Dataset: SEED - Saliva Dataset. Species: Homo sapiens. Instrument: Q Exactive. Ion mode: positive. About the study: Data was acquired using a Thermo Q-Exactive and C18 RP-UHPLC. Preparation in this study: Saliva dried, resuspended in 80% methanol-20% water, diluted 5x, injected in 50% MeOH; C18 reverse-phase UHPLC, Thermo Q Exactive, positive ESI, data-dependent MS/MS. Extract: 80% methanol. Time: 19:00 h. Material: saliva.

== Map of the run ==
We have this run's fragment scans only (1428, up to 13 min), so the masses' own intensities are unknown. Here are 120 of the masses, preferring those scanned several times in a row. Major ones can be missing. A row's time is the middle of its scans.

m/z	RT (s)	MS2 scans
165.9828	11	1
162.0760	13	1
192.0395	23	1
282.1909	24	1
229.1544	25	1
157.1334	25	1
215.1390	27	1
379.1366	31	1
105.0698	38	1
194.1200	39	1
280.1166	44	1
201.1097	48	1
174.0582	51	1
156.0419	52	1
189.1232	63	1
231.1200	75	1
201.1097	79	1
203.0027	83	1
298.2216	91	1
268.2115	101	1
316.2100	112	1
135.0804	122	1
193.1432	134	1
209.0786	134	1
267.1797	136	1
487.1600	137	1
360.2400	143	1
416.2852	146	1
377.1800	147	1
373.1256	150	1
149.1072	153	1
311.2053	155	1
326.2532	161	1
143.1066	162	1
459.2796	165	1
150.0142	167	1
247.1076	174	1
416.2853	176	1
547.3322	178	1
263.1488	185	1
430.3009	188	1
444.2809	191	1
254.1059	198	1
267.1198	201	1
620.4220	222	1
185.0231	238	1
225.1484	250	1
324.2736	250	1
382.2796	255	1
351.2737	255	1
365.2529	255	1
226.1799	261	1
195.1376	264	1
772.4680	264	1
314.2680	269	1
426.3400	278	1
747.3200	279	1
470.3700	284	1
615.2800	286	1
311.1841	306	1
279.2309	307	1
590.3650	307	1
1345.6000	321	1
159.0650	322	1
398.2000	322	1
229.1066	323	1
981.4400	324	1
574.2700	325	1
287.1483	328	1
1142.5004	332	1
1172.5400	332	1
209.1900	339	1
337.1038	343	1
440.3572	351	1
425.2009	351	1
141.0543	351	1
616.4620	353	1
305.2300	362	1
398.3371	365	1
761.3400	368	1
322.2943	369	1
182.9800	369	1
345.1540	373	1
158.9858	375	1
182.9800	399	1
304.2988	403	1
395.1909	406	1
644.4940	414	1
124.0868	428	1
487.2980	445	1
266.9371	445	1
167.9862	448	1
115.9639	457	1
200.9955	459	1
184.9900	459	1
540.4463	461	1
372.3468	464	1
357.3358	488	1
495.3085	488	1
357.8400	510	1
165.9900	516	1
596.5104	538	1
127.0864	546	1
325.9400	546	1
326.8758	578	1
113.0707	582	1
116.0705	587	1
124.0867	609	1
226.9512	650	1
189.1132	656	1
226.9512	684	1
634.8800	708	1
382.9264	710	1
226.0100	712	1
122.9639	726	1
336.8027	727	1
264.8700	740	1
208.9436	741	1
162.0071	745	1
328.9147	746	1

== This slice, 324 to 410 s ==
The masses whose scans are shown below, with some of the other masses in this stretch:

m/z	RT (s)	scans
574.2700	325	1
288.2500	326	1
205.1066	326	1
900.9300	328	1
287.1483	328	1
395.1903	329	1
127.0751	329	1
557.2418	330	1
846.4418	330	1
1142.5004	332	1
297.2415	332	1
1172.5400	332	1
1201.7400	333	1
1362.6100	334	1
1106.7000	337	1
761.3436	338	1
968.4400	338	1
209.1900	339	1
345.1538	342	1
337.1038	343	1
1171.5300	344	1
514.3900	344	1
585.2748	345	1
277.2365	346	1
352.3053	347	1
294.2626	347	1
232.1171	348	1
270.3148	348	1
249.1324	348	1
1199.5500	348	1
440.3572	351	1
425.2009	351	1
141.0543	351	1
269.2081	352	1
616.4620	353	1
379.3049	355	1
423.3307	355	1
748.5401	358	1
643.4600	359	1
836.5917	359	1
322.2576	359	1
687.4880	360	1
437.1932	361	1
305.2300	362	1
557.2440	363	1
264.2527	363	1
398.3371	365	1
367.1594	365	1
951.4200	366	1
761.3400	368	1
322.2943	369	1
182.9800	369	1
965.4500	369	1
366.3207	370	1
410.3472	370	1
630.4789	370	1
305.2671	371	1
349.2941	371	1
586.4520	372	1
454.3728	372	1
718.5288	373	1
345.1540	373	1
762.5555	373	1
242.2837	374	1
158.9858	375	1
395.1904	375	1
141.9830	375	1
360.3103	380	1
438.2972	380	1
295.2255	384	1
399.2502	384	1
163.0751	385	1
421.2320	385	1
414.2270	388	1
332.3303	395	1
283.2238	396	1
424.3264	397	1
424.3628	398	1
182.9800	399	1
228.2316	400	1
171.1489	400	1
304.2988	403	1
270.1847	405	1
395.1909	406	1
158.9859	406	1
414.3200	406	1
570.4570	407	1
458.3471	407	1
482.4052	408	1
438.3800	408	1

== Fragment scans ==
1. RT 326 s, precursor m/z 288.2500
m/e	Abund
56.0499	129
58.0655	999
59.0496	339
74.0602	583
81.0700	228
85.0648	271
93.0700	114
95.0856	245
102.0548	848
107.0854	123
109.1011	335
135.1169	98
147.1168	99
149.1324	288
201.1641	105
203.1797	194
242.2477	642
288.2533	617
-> By mass alone: 85.0648 C5H9O+, 81.0700 C6H9+, 74.0602 C3H8NO+, 59.0496 C3H7O+, 58.0655 C3H8N+, 56.0499 C3H6N+. No confident formula. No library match.

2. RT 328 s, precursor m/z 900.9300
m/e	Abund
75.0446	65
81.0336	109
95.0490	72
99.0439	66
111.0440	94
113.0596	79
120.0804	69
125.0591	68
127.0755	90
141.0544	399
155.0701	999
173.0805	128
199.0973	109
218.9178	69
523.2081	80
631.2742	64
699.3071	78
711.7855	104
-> By mass alone: 155.0701 C8H11O3+, 141.0544 C7H9O3+, 127.0755 C7H11O2+, 120.0804 C8H10N+, 113.0596 C6H9O2+, 111.0440 C6H7O2+, 99.0439 C5H7O2+, 95.0490 C6H7O+, 81.0336 C5H5O+, 75.0446 C3H7O2+. No confident formula. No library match.

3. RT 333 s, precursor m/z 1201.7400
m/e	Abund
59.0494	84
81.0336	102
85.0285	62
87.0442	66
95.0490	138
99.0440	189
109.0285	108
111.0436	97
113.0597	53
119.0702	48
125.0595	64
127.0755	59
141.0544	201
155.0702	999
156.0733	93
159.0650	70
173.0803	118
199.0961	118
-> By mass alone: 159.0650 C7H11O4+, 155.0702 C8H11O3+, 141.0544 C7H9O3+, 127.0755 C7H11O2+, 125.0595 C7H9O2+, 113.0597 C6H9O2+, 111.0436 C6H7O2+, 109.0285 C6H5O2+, 99.0440 C5H7O2+, 95.0490 C6H7O+, 87.0442 C4H7O2+, 85.0285 C4H5O2+, 81.0336 C5H5O+, 59.0494 C3H7O+. No confident formula. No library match.

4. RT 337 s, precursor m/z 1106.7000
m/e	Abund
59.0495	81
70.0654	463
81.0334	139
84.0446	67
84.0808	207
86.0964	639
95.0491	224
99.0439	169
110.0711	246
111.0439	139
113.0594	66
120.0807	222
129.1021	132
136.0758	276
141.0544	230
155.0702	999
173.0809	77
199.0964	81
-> By mass alone: 173.0809 C8H13O4+, 155.0702 C8H11O3+, 141.0544 C7H9O3+, 136.0758 C8H10NO+, 129.1021 C6H13N2O+, 120.0807 C8H10N+, 113.0594 C6H9O2+, 111.0439 C6H7O2+, 110.0711 C5H8N3+, 99.0439 C5H7O2+, 95.0491 C6H7O+, 86.0964 C5H12N+, 84.0808 C5H10N+, 84.0446 C4H6NO+, 81.0334 C5H5O+, 70.0654 C4H8N+, 59.0495 C3H7O+. Commonly read as 136.0758 (tyrosine immonium), 120.0807 (phenylalanine immonium), 110.0711 (histidine immonium), though other structures fit. No confident formula. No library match.

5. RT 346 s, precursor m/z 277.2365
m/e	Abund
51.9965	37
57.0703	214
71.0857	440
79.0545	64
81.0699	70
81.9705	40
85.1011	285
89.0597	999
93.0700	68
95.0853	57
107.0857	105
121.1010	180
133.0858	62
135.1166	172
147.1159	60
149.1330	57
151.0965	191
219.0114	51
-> [M+H]+ of C15H32O4; best candidate, uncertain: 2-[2-(2-nonoxyethoxy)ethoxy]ethanol, CCCCCCCCCOCCOCCOCCO. Likely class: Organooxygen compounds.
Ranked candidates for C15H32O4 [M+H]+:
  2-[2-(2-nonoxyethoxy)ethoxy]ethanol, CCCCCCCCCOCCOCCOCCO 60%
  none of these 40%
Annotated peaks:
  57.0703 = C4H9+
  71.0857 = C5H11+
  79.0545 = C6H7+
  81.0699 = C6H9+
  85.1011 = C6H13+
  93.0700 = C7H9+
  95.0853 = C7H11+
  107.0857 = C8H11+
  121.1010 = C9H13+
  135.1166 = C10H15+
  147.1159 = C11H15+
  149.1330 = C11H17+
  151.0965 = C6H15O4+

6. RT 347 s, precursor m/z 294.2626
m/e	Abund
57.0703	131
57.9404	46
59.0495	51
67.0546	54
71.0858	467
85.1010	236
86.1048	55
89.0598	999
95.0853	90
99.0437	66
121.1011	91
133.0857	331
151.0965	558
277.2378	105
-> Comes out with scan 5, and the two masses fit one molecule, C15H32O4, as [M+H]+ there and [M+NH4]+ here. [M+NH4]+ of C15H32O4; best candidate, uncertain: 2-[2-(2-nonoxyethoxy)ethoxy]ethanol, CCCCCCCCCOCCOCCOCCO.
Ranked candidates for C15H32O4 [M+NH4]+:
  2-[2-(2-nonoxyethoxy)ethoxy]ethanol, CCCCCCCCCOCCOCCOCCO 52%
  2-[2-[2-(7-methyloctoxy)ethoxy]ethoxy]ethanol, CC(C)CCCCCCOCCOCCOCCO 3%
  none of these 45%
Annotated peaks:
  57.0703 = C4H9+
  59.0495 = C3H7O+
  67.0546 = C5H7+
  71.0858 = C5H11+
  85.1010 = C6H13+
  95.0853 = C7H11+
  99.0437 = C5H7O2+
  121.1011 = C9H13+
  151.0965 = C6H15O4+
  277.2378 = C15H33O4+ (NH3 lost)

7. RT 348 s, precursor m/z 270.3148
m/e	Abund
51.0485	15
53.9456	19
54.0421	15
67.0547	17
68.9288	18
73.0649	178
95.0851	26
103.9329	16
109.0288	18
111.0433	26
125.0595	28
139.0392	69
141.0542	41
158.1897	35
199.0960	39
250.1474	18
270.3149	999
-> By mass alone: 158.1897 C10H24N+, 67.0547 C5H7+. No confident formula. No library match.

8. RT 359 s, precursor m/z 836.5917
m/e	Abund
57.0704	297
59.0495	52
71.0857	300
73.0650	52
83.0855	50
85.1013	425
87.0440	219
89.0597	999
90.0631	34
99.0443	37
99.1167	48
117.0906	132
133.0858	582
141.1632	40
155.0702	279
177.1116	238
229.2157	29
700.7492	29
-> C40H86NO16+; most likely C40H82O16 as [M+NH4]+. No structure assigned. Likely class: Organooxygen compounds.
Ranked candidates for C40H82O16 [M+NH4]+:
  CCCCCCCCCCOCCOCCOCCOCCOCCOCCOCCOCCOCCOCCOCCOCCOCCOCCOCCO 48%
  none of these 52%
Annotated peaks:
  57.0704 = C4H9+
  59.0495 = C3H7O+
  71.0857 = C5H11+
  73.0650 = C4H9O+
  83.0855 = C6H11+
  85.1013 = C6H13+
  87.0440 = C4H7O2+
  89.0597 = C4H9O2+
  99.1167 = C7H15+
  117.0906 = C6H13O2+
  133.0858 = C6H13O3+
  141.1632 = C10H21+
  155.0702 = C8H11O3+
  177.1116 = C8H17O4+

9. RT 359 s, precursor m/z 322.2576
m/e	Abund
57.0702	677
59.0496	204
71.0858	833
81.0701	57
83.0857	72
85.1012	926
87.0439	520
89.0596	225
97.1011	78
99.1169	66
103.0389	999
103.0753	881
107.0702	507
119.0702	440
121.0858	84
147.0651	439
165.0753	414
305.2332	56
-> C16H36NO5+; most likely C16H32O5 as [M+NH4]+. No structure assigned.
Ranked candidates for C16H32O5 [M+NH4]+:
  2-[2-(2-decoxyethoxy)ethoxy]acetic acid, CCCCCCCCCCOCCOCCOCC(=O)O (in silico) 13%
  none of these 87%
Annotated peaks:
  57.0702 = C4H9+
  59.0496 = C3H7O+
  71.0858 = C5H11+
  81.0701 = C6H9+
  83.0857 = C6H11+
  85.1012 = C6H13+
  87.0439 = C4H7O2+
  89.0596 = C4H9O2+
  97.1011 = C7H13+
  99.1169 = C7H15+
  103.0389 = C4H7O3+
  103.0753 = C5H11O2+
  107.0702 = C4H11O3+
  119.0702 = C5H11O3+
  121.0858 = C5H13O3+
  147.0651 = C6H11O4+
  165.0753 = C6H13O5+
  305.2332 = C16H33O5+ (NH3 lost)

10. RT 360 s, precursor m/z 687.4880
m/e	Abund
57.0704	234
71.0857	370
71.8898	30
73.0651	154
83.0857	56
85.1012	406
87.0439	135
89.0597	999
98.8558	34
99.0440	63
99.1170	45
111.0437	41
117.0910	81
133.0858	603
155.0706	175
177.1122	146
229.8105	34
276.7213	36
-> Ion formula C34H71O13+; adduct and structure open.
Annotated peaks:
  57.0704 = C4H9+
  71.0857 = C5H11+
  73.0651 = C4H9O+
  83.0857 = C6H11+
  85.1012 = C6H13+
  87.0439 = C4H7O2+
  89.0597 = C4H9O2+
  99.0440 = C5H7O2+
  99.1170 = C7H15+
  111.0437 = C6H7O2+
  117.0910 = C6H13O2+
  133.0858 = C6H13O3+
  155.0706 = C8H11O3+
  177.1122 = C8H17O4+

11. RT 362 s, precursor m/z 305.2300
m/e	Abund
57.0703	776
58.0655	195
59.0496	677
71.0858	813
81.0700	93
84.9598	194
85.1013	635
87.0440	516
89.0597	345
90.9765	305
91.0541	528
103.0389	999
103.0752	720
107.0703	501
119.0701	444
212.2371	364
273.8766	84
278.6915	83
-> Comes out with scan 9, and together they fit one molecule, C16H32O5, as [M+NH4]+ there and [M+H]+ here. Going by this scan only: By mass alone: 103.0752 C5H11O2+, 103.0389 C4H7O3+, 91.0541 C7H7+, 89.0597 C4H9O2+, 87.0440 C4H7O2+, 85.1013 C6H13+, 81.0700 C6H9+, 71.0858 C5H11+, 59.0496 C3H7O+, 58.0655 C3H8N+, 57.0703 C4H9+. Commonly read as 91.0541 (benzyl or tropylium), 89.0597 (polyethylene glycol unit), though other structures fit. No confident formula. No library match.

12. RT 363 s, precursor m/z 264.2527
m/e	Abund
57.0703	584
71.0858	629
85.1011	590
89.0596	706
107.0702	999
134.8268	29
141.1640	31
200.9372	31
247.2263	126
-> C14H34NO3+; most likely C14H30O3 as [M+NH4]+. No structure assigned.
Ranked candidates for C14H30O3 [M+NH4]+:
  2-(2-decoxyethoxy)ethanol, CCCCCCCCCCOCCOCCO 24%
  2-[2-(8-methylnonoxy)ethoxy]ethanol, CC(C)CCCCCCCOCCOCCO 8%
  2-[2-(7-methylnonoxy)ethoxy]ethanol, CCC(C)CCCCCCOCCOCCO 4%
  none of these 64%
Annotated peaks:
  57.0703 = C4H9+
  71.0858 = C5H11+
  85.1011 = C6H13+
  107.0702 = C4H11O3+
  247.2263 = C14H31O3+ (NH3 lost)

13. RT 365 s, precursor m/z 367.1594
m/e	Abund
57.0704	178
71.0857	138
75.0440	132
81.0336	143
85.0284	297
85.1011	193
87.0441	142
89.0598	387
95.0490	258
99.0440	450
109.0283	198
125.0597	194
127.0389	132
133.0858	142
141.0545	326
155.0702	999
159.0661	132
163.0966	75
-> Ion formula probably C15H27O10+.
Annotated peaks:
  57.0704 = C4H9+
  71.0857 = C5H11+
  75.0440 = C3H7O2+
  81.0336 = C5H5O+
  85.0284 = C4H5O2+
  85.1011 = C6H13+
  87.0441 = C4H7O2+
  89.0598 = C4H9O2+
  95.0490 = C6H7O+
  99.0440 = C5H7O2+
  109.0283 = C6H5O2+
  125.0597 = C7H9O2+
  127.0389 = C6H7O3+
  133.0858 = C6H13O3+
  141.0545 = C7H9O3+
  155.0702 = C8H11O3+
  159.0661 = C7H11O4+
  163.0966 = C7H15O4+

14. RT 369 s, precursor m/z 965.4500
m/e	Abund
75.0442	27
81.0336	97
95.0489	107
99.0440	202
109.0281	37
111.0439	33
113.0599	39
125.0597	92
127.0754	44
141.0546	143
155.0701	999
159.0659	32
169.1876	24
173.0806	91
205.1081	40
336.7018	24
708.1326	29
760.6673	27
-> By mass alone: 155.0701 C8H11O3+, 141.0546 C7H9O3+, 125.0597 C7H9O2+, 99.0440 C5H7O2+, 95.0489 C6H7O+, 81.0336 C5H5O+. No confident formula. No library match.

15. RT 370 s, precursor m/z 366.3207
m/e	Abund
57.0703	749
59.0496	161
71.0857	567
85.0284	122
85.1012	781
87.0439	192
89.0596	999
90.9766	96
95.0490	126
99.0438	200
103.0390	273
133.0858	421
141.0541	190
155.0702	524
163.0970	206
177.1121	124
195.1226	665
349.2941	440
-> [M+NH4]+ of C19H40O5; a weak lead is 2-[2-[2-(2-undecoxyethoxy)ethoxy]ethoxy]ethanol, CCCCCCCCCCCOCCOCCOCCOCCO or something close to it. Likely class: Organooxygen compounds.
Ranked candidates for C19H40O5 [M+NH4]+:
  2-[2-[2-(2-undecoxyethoxy)ethoxy]ethoxy]ethanol, CCCCCCCCCCCOCCOCCOCCOCCO 27%
  2-[2-[2-[2-(3-methyldecoxy)ethoxy]ethoxy]ethoxy]ethanol, CCCCCCCC(C)CCOCCOCCOCCOCCO 6%
  2-[2-[2-[2-(8-methyldecoxy)ethoxy]ethoxy]ethoxy]ethanol, CCC(C)CCCCCCCOCCOCCOCCOCCO 5%
  none of these 62%
Annotated peaks:
  57.0703 = C4H9+
  59.0496 = C3H7O+
  71.0857 = C5H11+
  85.0284 = C4H5O2+
  85.1012 = C6H13+
  87.0439 = C4H7O2+
  95.0490 = C6H7O+
  99.0438 = C5H7O2+
  103.0390 = C4H7O3+
  163.0970 = C7H15O4+
  195.1226 = C8H19O5+
  349.2941 = C19H41O5+ (NH3 lost)

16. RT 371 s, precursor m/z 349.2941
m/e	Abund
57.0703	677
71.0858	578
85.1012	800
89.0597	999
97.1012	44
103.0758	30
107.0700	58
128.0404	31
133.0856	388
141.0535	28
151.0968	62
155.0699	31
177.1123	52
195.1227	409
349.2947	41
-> Comes out with scan 15, and the two masses fit one molecule, C19H40O5, as [M+NH4]+ there and [M+H]+ here. That would make the ion C19H41O5+.
Annotated peaks:
  57.0703 = C4H9+
  71.0858 = C5H11+
  85.1012 = C6H13+
  97.1012 = C7H13+
  107.0700 = C4H11O3+
  151.0968 = C6H15O4+
  195.1227 = C8H19O5+
  349.2947 = C19H41O5+ precursor

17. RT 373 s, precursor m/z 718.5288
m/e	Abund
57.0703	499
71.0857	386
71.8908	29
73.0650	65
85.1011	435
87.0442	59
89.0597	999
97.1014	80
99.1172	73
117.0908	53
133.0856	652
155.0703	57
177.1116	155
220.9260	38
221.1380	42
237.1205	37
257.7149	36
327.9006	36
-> C35H76NO13+; most likely C35H72O13 as [M+NH4]+. No structure assigned. Likely class: Organooxygen compounds.
Ranked candidates for C35H72O13 [M+NH4]+:
  CCCCCCCCCCCOCCOCCOCCOCCOCCOCCOCCOCCOCCOCCOCCOCCO 48%
  none of these 52%
Annotated peaks:
  57.0703 = C4H9+
  71.0857 = C5H11+
  73.0650 = C4H9O+
  85.1011 = C6H13+
  87.0442 = C4H7O2+
  89.0597 = C4H9O2+
  97.1014 = C7H13+
  99.1172 = C7H15+
  117.0908 = C6H13O2+
  133.0856 = C6H13O3+
  155.0703 = C8H11O3+
  177.1116 = C8H17O4+
  221.1380 = C10H21O5+

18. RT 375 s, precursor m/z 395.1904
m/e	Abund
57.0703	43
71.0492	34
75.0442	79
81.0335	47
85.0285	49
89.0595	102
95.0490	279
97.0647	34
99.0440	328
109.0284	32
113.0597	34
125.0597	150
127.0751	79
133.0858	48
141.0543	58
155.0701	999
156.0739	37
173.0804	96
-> C17H31O10+; most likely C17H30O10 as [M+H]+. No structure assigned.
Ranked candidates for C17H30O10 [M+H]+:
  COCC1OC(OC2C3COC(O3)C(OC)C2OC)C(OC)C(OC)C1O (in silico) 10%
  COCC1OC(OC2C3COC(O3)C(O)C2OC)C(OC)C(OC)C1OC (in silico) 3%
  COCC1OC(OC2C=C(OC)C(O)OC2CO)C(OC)C(OC)C1OC 3%
  COCC1OC(OC2C3COC(O3)C(OC)C2OC)C(O)C(OC)C1OC (in silico) 3%
  none of these 81%
Annotated peaks:
  57.0703 = C4H9+
  75.0442 = C3H7O2+
  81.0335 = C5H5O+
  85.0285 = C4H5O2+
  89.0595 = C4H9O2+
  95.0490 = C6H7O+
  99.0440 = C5H7O2+
  125.0597 = C7H9O2+
  127.0751 = C7H11O2+
  133.0858 = C6H13O3+
  141.0543 = C7H9O3+
  155.0701 = C8H11O3+
  173.0804 = C8H13O4+

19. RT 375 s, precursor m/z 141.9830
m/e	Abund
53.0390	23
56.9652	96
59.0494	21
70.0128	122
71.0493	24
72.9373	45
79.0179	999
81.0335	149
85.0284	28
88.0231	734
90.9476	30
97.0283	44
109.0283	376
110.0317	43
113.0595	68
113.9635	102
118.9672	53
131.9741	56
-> By mass alone: 79.0179 C5H3O+. No confident formula. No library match.

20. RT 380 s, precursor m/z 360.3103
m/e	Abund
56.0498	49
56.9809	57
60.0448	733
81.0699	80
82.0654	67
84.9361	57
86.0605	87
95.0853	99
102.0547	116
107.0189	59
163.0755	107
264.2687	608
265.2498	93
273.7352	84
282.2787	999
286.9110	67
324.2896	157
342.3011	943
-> Tentative: Cer 20:0;O3 (C20H41NO4, [M+H]+).
Annotated peaks:
  56.0498 = C3H6N+
  60.0448 = C2H6NO+
  81.0699 = C6H9+
  82.0654 = C5H8N+
  86.0605 = C4H8NO+
  95.0853 = C7H11+
  102.0547 = C4H8NO2+
  264.2687 = C18H34N+
  282.2787 = C18H36NO+ (C2H6O3 lost)
  324.2896 = C20H38NO2+ (2 H2O lost)
  342.3011 = C20H40NO3+ (H2O lost)

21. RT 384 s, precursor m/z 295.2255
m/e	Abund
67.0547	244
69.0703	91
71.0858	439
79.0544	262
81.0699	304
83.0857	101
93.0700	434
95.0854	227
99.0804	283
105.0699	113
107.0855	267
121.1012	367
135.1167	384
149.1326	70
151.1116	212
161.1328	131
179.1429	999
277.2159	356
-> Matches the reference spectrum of FA 18:3;O: C18H30O3, ion [M+H]+.
Annotated peaks:
  67.0547 = C5H7+
  69.0703 = C5H9+
  71.0858 = C5H11+
  79.0544 = C6H7+
  81.0699 = C6H9+
  83.0857 = C6H11+
  93.0700 = C7H9+
  95.0854 = C7H11+
  99.0804 = C6H11O+
  105.0699 = C8H9+
  107.0855 = C8H11+
  121.1012 = C9H13+
  135.1167 = C10H15+
  149.1326 = C11H17+
  151.1116 = C10H15O+
  161.1328 = C12H17+
  179.1429 = C12H19O+
  277.2159 = C18H29O2+ (H2O lost)

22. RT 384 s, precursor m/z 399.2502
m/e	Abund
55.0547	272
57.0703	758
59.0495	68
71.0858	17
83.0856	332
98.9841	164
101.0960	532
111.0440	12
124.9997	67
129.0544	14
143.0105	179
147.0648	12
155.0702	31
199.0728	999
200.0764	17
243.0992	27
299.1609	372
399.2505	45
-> Best structure, with high confidence: Tri(butoxyethyl)phosphate, CCCCOCCOP(=O)(OCCOCCCC)OCCOCCCC (C18H39O7P, [M+H]+). Likely class: Organic phosphoric acids and derivatives.
Ranked candidates for C18H39O7P [M+H]+:
  Tri(butoxyethyl)phosphate, CCCCOCCOP(=O)(OCCOCCCC)OCCOCCCC 97%
  none of these 3%
Annotated peaks:
  55.0547 = C4H7+
  57.0703 = C4H9+ from *CCCC
  59.0495 = C3H7O+
  83.0856 = C6H11+
  98.9841 = H4O4P+
  101.0960 = C6H13O+ from *CCOCCCC
  124.9997 = C2H6O4P+
  143.0105 = C2H8O5P+
  199.0728 = C6H16O5P+
  299.1609 = C12H28O6P+ from *OP(=O)(OCCOCCCC)OCCOCCCC
  399.2505 = C18H40O7P+ precursor

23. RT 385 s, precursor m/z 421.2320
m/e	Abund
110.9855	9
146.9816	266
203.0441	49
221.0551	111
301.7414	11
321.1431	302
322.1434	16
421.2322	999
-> Appears at about the same time as scan 22, and the two masses fit one molecule, C18H39O7P, as [M+H]+ there and [M+Na]+ here. That would make the ion C18H39NaO7P+.
Ranked candidates for C18H39O7P [M+Na]+:
  Tri(butoxyethyl)phosphate, CCCCOCCOP(=O)(OCCOCCCC)OCCOCCCC 17%
  none of these 83%
Annotated peaks:
  146.9816 = C2H5NaO4P+
  203.0441 = C6H13NaO4P+
  221.0551 = C6H15NaO5P+
  321.1431 = C12H27NaO6P+
  421.2322 = C18H39NaO7P+ precursor

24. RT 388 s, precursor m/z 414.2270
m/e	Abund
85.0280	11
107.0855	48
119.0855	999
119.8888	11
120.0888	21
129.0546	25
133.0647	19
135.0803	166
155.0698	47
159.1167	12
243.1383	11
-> Ion formula C24H32NO5+; adduct and structure open.
Annotated peaks:
  107.0855 = C8H11+
  119.0855 = C9H11+
  135.0803 = C9H11O+
  155.0698 = C8H11O3+

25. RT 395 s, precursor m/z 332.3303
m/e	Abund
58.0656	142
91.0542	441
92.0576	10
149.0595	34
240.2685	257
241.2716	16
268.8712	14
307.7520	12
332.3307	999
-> [M]+ of C23H42N: Benzyl-dimethyl-tetradecylammonium, CCCCCCCCCCCCCC[N+](C)(C)Cc1ccccc1, or an isomer much like it.
Annotated peaks:
  58.0656 = C3H8N+
  91.0542 = C7H7+
  240.2685 = C16H34N+ (C7H8 lost)
  332.3307 = C23H42N+ precursor

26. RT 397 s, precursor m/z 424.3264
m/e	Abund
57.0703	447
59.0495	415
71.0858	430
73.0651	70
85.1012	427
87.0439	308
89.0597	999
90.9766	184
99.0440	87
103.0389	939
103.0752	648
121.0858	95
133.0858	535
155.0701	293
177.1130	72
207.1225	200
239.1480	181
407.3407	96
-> C21H46NO7+; most likely C21H42O7 as [M+NH4]+. No structure assigned.
Ranked candidates for C21H42O7 [M+NH4]+:
  CCCCCCCCCCCOCCOCCOCCOCCOCC(=O)O 50%
  none of these 50%
Annotated peaks:
  57.0703 = C4H9+
  59.0495 = C3H7O+
  71.0858 = C5H11+
  73.0651 = C4H9O+
  85.1012 = C6H13+
  87.0439 = C4H7O2+
  89.0597 = C4H9O2+
  99.0440 = C5H7O2+
  103.0389 = C4H7O3+
  103.0752 = C5H11O2+
  121.0858 = C5H13O3+
  133.0858 = C6H13O3+
  155.0701 = C8H11O3+
  177.1130 = C8H17O4+
  207.1225 = C9H19O5+
  239.1480 = C10H23O6+

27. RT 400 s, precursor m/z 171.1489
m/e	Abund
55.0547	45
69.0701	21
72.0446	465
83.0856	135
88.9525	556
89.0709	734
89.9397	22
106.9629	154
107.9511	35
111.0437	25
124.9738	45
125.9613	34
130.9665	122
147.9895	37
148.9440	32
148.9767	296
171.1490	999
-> Ion formula C9H19N2O+; adduct and structure open.
Ranked candidates for C9H18N2O [M+H]+:
  3-Cyclohexyl-1,1-dimethylurea, CN(C)C(=O)NC1CCCCC1 37%
  none of these 63%
Annotated peaks:
  55.0547 = C4H7+
  72.0446 = C3H6NO+ (C6H13N lost)
  83.0856 = C6H11+ (C3H8N2O lost)
  89.0709 = C3H9N2O+ (C6H10 lost)
  171.1490 = C9H19N2O+ precursor

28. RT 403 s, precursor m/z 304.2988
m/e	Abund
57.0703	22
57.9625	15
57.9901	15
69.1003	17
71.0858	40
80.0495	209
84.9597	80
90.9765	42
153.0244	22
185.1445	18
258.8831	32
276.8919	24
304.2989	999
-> [M]+ of C21H38N: Cetylpyridinium, CCCCCCCCCCCCCCCC[n+]1ccccc1, or an isomer much like it. Likely class: Pyridines and derivatives.
Annotated peaks:
  57.0703 = C4H9+
  71.0858 = C5H11+
  80.0495 = C5H6N+
  304.2989 = C21H38N+ precursor

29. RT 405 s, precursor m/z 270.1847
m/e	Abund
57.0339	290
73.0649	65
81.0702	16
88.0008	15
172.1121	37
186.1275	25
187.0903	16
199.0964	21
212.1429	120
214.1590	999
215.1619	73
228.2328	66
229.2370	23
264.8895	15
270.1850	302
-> C18H24NO+; most likely C18H23NO as [M+H]+. No structure assigned.
Annotated peaks:
  57.0339 = C3H5O+
  73.0649 = C4H9O+
  212.1429 = C15H18N+ (C3H6O lost)
  214.1590 = C15H20N+ (C3H4O lost)
  270.1850 = C18H24NO+ precursor

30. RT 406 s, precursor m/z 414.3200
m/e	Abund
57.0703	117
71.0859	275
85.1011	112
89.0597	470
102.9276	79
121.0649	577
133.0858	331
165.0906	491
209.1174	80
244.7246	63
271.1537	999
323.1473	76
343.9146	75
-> [M+NH4]+ of C23H40O5; a weak lead is nonoxynol 4, CCCCCCCCCc1ccc(OCCOCCOCCOCCO)cc1 or something close to it.
Annotated peaks:
  57.0703 = C4H9+
  71.0859 = C5H11+
  85.1011 = C6H13+
  121.0649 = C8H9O+
  165.0906 = C10H13O2+
  209.1174 = C12H17O3+
  271.1537 = C14H23O5+

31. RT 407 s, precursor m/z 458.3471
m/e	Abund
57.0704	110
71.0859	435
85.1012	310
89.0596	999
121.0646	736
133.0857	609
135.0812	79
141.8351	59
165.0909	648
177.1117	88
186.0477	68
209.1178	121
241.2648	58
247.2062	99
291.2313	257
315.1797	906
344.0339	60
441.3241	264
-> C25H48NO6+; most likely C25H44O6 as [M+NH4]+. No structure assigned.
Ranked candidates for C25H44O6 [M+NH4]+:
  CCCCCCC(C)(C)c1ccc(OCCOCCOCCOCCOCCO)cc1 28%
  CCCCCCCCCc1ccc(OCCOCCOCCOCCOCCO)cc1 14%
  none of these 58%
Annotated peaks:
  57.0704 = C4H9+
  71.0859 = C5H11+
  85.1012 = C6H13+
  121.0646 = C8H9O+
  135.0812 = C9H11O+
  165.0909 = C10H13O2+
  209.1178 = C12H17O3+
  247.2062 = C17H27O+
  315.1797 = C16H27O6+

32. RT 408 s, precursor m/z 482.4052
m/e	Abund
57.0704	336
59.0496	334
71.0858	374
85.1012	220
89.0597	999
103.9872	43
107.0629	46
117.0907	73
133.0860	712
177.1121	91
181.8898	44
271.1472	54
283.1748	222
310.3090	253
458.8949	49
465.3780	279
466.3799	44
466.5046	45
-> C25H56NO7+; most likely C25H52O7 as [M+NH4]+. No structure assigned.
Annotated peaks:
  57.0704 = C4H9+
  59.0496 = C3H7O+
  71.0858 = C5H11+
  85.1012 = C6H13+
  117.0907 = C6H13O2+
  283.1748 = C12H27O7+
  465.3780 = C25H53O7+ (NH3 lost)

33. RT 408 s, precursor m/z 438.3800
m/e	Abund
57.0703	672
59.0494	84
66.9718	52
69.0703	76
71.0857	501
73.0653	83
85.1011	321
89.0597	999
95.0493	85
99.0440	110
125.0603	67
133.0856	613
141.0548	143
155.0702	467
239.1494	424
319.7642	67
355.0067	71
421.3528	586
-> C23H52NO6+; most likely C23H48O6 as [M+NH4]+. No structure assigned. Likely class: Organooxygen compounds.
Annotated peaks:
  57.0703 = C4H9+
  59.0494 = C3H7O+
  69.0703 = C5H9+
  71.0857 = C5H11+
  73.0653 = C4H9O+
  85.1011 = C6H13+
  95.0493 = C6H7O+
  99.0440 = C5H7O2+
  125.0603 = C7H9O2+
  141.0548 = C7H9O3+
  155.0702 = C8H11O3+
  239.1494 = C10H23O6+
  421.3528 = C23H49O6+ (NH3 lost)

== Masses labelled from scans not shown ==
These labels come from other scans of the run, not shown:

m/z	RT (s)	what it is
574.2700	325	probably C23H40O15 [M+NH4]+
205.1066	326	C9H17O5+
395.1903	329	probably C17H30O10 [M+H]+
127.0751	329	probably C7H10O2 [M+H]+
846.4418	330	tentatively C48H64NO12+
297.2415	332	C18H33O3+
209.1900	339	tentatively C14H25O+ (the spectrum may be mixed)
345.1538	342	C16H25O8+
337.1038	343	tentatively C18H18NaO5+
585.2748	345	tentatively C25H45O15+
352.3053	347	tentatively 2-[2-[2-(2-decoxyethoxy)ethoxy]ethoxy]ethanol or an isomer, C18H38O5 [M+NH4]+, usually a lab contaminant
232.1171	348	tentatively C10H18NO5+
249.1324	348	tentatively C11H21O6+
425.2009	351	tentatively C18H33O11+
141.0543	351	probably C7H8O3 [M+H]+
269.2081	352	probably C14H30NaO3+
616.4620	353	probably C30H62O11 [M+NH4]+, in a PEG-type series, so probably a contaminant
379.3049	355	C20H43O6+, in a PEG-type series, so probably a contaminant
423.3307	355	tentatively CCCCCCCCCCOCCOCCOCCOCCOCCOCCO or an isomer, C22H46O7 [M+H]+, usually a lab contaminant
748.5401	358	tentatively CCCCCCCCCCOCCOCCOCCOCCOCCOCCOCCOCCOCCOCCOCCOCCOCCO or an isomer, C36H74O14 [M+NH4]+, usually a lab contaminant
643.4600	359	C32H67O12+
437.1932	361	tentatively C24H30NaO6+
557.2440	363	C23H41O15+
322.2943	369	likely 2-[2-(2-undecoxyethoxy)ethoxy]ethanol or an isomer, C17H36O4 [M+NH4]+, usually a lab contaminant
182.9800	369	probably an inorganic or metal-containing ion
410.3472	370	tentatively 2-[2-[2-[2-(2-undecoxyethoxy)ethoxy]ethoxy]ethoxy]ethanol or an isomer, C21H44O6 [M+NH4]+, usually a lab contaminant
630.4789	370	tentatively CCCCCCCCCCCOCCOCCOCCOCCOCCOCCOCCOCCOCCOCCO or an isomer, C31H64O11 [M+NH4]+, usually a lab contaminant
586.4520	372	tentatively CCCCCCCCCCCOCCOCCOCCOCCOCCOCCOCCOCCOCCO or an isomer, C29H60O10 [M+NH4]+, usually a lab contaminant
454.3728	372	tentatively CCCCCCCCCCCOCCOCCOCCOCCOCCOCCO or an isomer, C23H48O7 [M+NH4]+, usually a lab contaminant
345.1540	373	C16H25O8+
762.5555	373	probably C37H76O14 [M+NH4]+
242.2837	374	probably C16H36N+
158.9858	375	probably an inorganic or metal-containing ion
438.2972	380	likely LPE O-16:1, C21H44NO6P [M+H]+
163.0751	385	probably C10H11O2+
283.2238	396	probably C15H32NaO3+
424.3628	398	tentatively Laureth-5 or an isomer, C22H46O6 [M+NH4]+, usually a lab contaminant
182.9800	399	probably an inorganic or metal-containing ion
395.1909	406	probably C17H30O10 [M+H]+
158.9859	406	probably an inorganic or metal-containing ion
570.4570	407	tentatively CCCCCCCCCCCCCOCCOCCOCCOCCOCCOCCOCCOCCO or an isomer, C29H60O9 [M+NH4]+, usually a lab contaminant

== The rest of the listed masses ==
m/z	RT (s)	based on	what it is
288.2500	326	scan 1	unlabelled
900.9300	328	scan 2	unlabelled
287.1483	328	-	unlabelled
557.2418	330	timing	probably [M+H]+ of the molecule that gives 574.2700 (C23H40O15)
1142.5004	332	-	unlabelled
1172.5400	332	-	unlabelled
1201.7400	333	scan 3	unlabelled
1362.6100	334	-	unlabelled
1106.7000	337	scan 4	unlabelled
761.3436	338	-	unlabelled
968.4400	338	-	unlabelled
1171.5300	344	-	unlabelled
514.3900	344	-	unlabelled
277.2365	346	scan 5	tentatively 2-[2-(2-nonoxyethoxy)ethoxy]ethanol, C15H32O4 [M+H]+, usually a lab contaminant
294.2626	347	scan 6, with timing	probably [M+NH4]+ of the molecule that gives 277.2365 (tentatively 2-[2-(2-nonoxyethoxy)ethoxy]ethanol), usually a lab contaminant
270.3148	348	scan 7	unlabelled
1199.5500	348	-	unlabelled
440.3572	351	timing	probably [M+NH4]+ of the molecule that gives 423.3307 (tentatively CCCCCCCCCCOCCOCCOCCOCCOCCOCCO or an isomer), usually a lab contaminant
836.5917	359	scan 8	probably C40H82O16 [M+NH4]+
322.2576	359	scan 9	probably C16H32O5 [M+NH4]+
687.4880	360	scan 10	C34H71O13+
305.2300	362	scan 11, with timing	probably [M+H]+ of the molecule that gives 322.2576 (C16H32O5)
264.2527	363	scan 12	probably C14H30O3 [M+NH4]+
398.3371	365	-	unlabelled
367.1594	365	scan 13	tentatively C15H27O10+
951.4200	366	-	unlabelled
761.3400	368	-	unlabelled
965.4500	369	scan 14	unlabelled
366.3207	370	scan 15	tentatively 2-[2-[2-(2-undecoxyethoxy)ethoxy]ethoxy]ethanol or an isomer, C19H40O5 [M+NH4]+, usually a lab contaminant
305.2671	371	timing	probably [M+H]+ of the molecule that gives 322.2943 (likely 2-[2-(2-undecoxyethoxy)ethoxy]ethanol or an isomer), usually a lab contaminant
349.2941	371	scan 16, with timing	probably [M+H]+ of the molecule that gives 366.3207 (C19H40O5), usually a lab contaminant
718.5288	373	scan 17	probably C35H72O13 [M+NH4]+
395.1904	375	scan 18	probably C17H30O10 [M+H]+
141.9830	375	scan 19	unlabelled
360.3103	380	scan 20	tentatively Cer 20:0;O3 or an isomer, C20H41NO4 [M+H]+
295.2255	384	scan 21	putatively FA 18:3;O, C18H30O3 [M+H]+
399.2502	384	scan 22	Tri(butoxyethyl)phosphate, C18H39O7P [M+H]+, usually a lab contaminant
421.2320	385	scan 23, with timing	probably [M+Na]+ of the molecule that gives 399.2502 (Tri(butoxyethyl)phosphate), usually a lab contaminant
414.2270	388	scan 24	C24H32NO5+
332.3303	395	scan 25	Benzyl-dimethyl-tetradecylammonium or an isomer, C23H42N [M]+, usually a lab contaminant
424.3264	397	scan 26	probably C21H42O7 [M+NH4]+
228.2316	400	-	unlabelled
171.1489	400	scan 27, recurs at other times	C9H19N2O+ (perhaps background, or a peak's tail)
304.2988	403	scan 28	Cetylpyridinium or an isomer, C21H38N [M]+, usually a lab contaminant
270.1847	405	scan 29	probably C18H23NO [M+H]+
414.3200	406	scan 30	tentatively nonoxynol 4 or an isomer, C23H40O5 [M+NH4]+, usually a lab contaminant
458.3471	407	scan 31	probably C25H44O6 [M+NH4]+
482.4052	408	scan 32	probably C25H52O7 [M+NH4]+
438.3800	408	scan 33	probably C23H48O6 [M+NH4]+

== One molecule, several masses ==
- At 325 s, 2 masses probably come from one molecule, C23H40O15: 574.2700 [M+NH4]+ and 557.2418 [M+H]+.
- At 346 s, 2 masses probably come from one molecule, tentatively 2-[2-(2-nonoxyethoxy)ethoxy]ethanol (C15H32O4), usually a lab contaminant: 277.2365 [M+H]+ and 294.2626 [M+NH4]+.
- At 355 s, 2 masses probably come from one molecule, tentatively CCCCCCCCCCOCCOCCOCCOCCOCCOCCO or an isomer (C22H46O7), usually a lab contaminant: 423.3307 [M+H]+ and 440.3572 [M+NH4]+.
- At 359 s, 2 masses probably come from one molecule, C16H32O5: 322.2576 [M+NH4]+ and 305.2300 [M+H]+.
- At 369 s, 2 masses probably come from one molecule, likely 2-[2-(2-undecoxyethoxy)ethoxy]ethanol or an isomer (C17H36O4), usually a lab contaminant: 322.2943 [M+NH4]+ and 305.2671 [M+H]+.
- At 370 s, 2 masses probably come from one molecule, tentatively 2-[2-[2-(2-undecoxyethoxy)ethoxy]ethoxy]ethanol or an isomer (C19H40O5), usually a lab contaminant: 366.3207 [M+NH4]+ and 349.2941 [M+H]+.
- At 384 s, 2 masses probably come from one molecule, Tri(butoxyethyl)phosphate (C18H39O7P), usually a lab contaminant: 399.2502 [M+H]+ and 421.2320 [M+Na]+.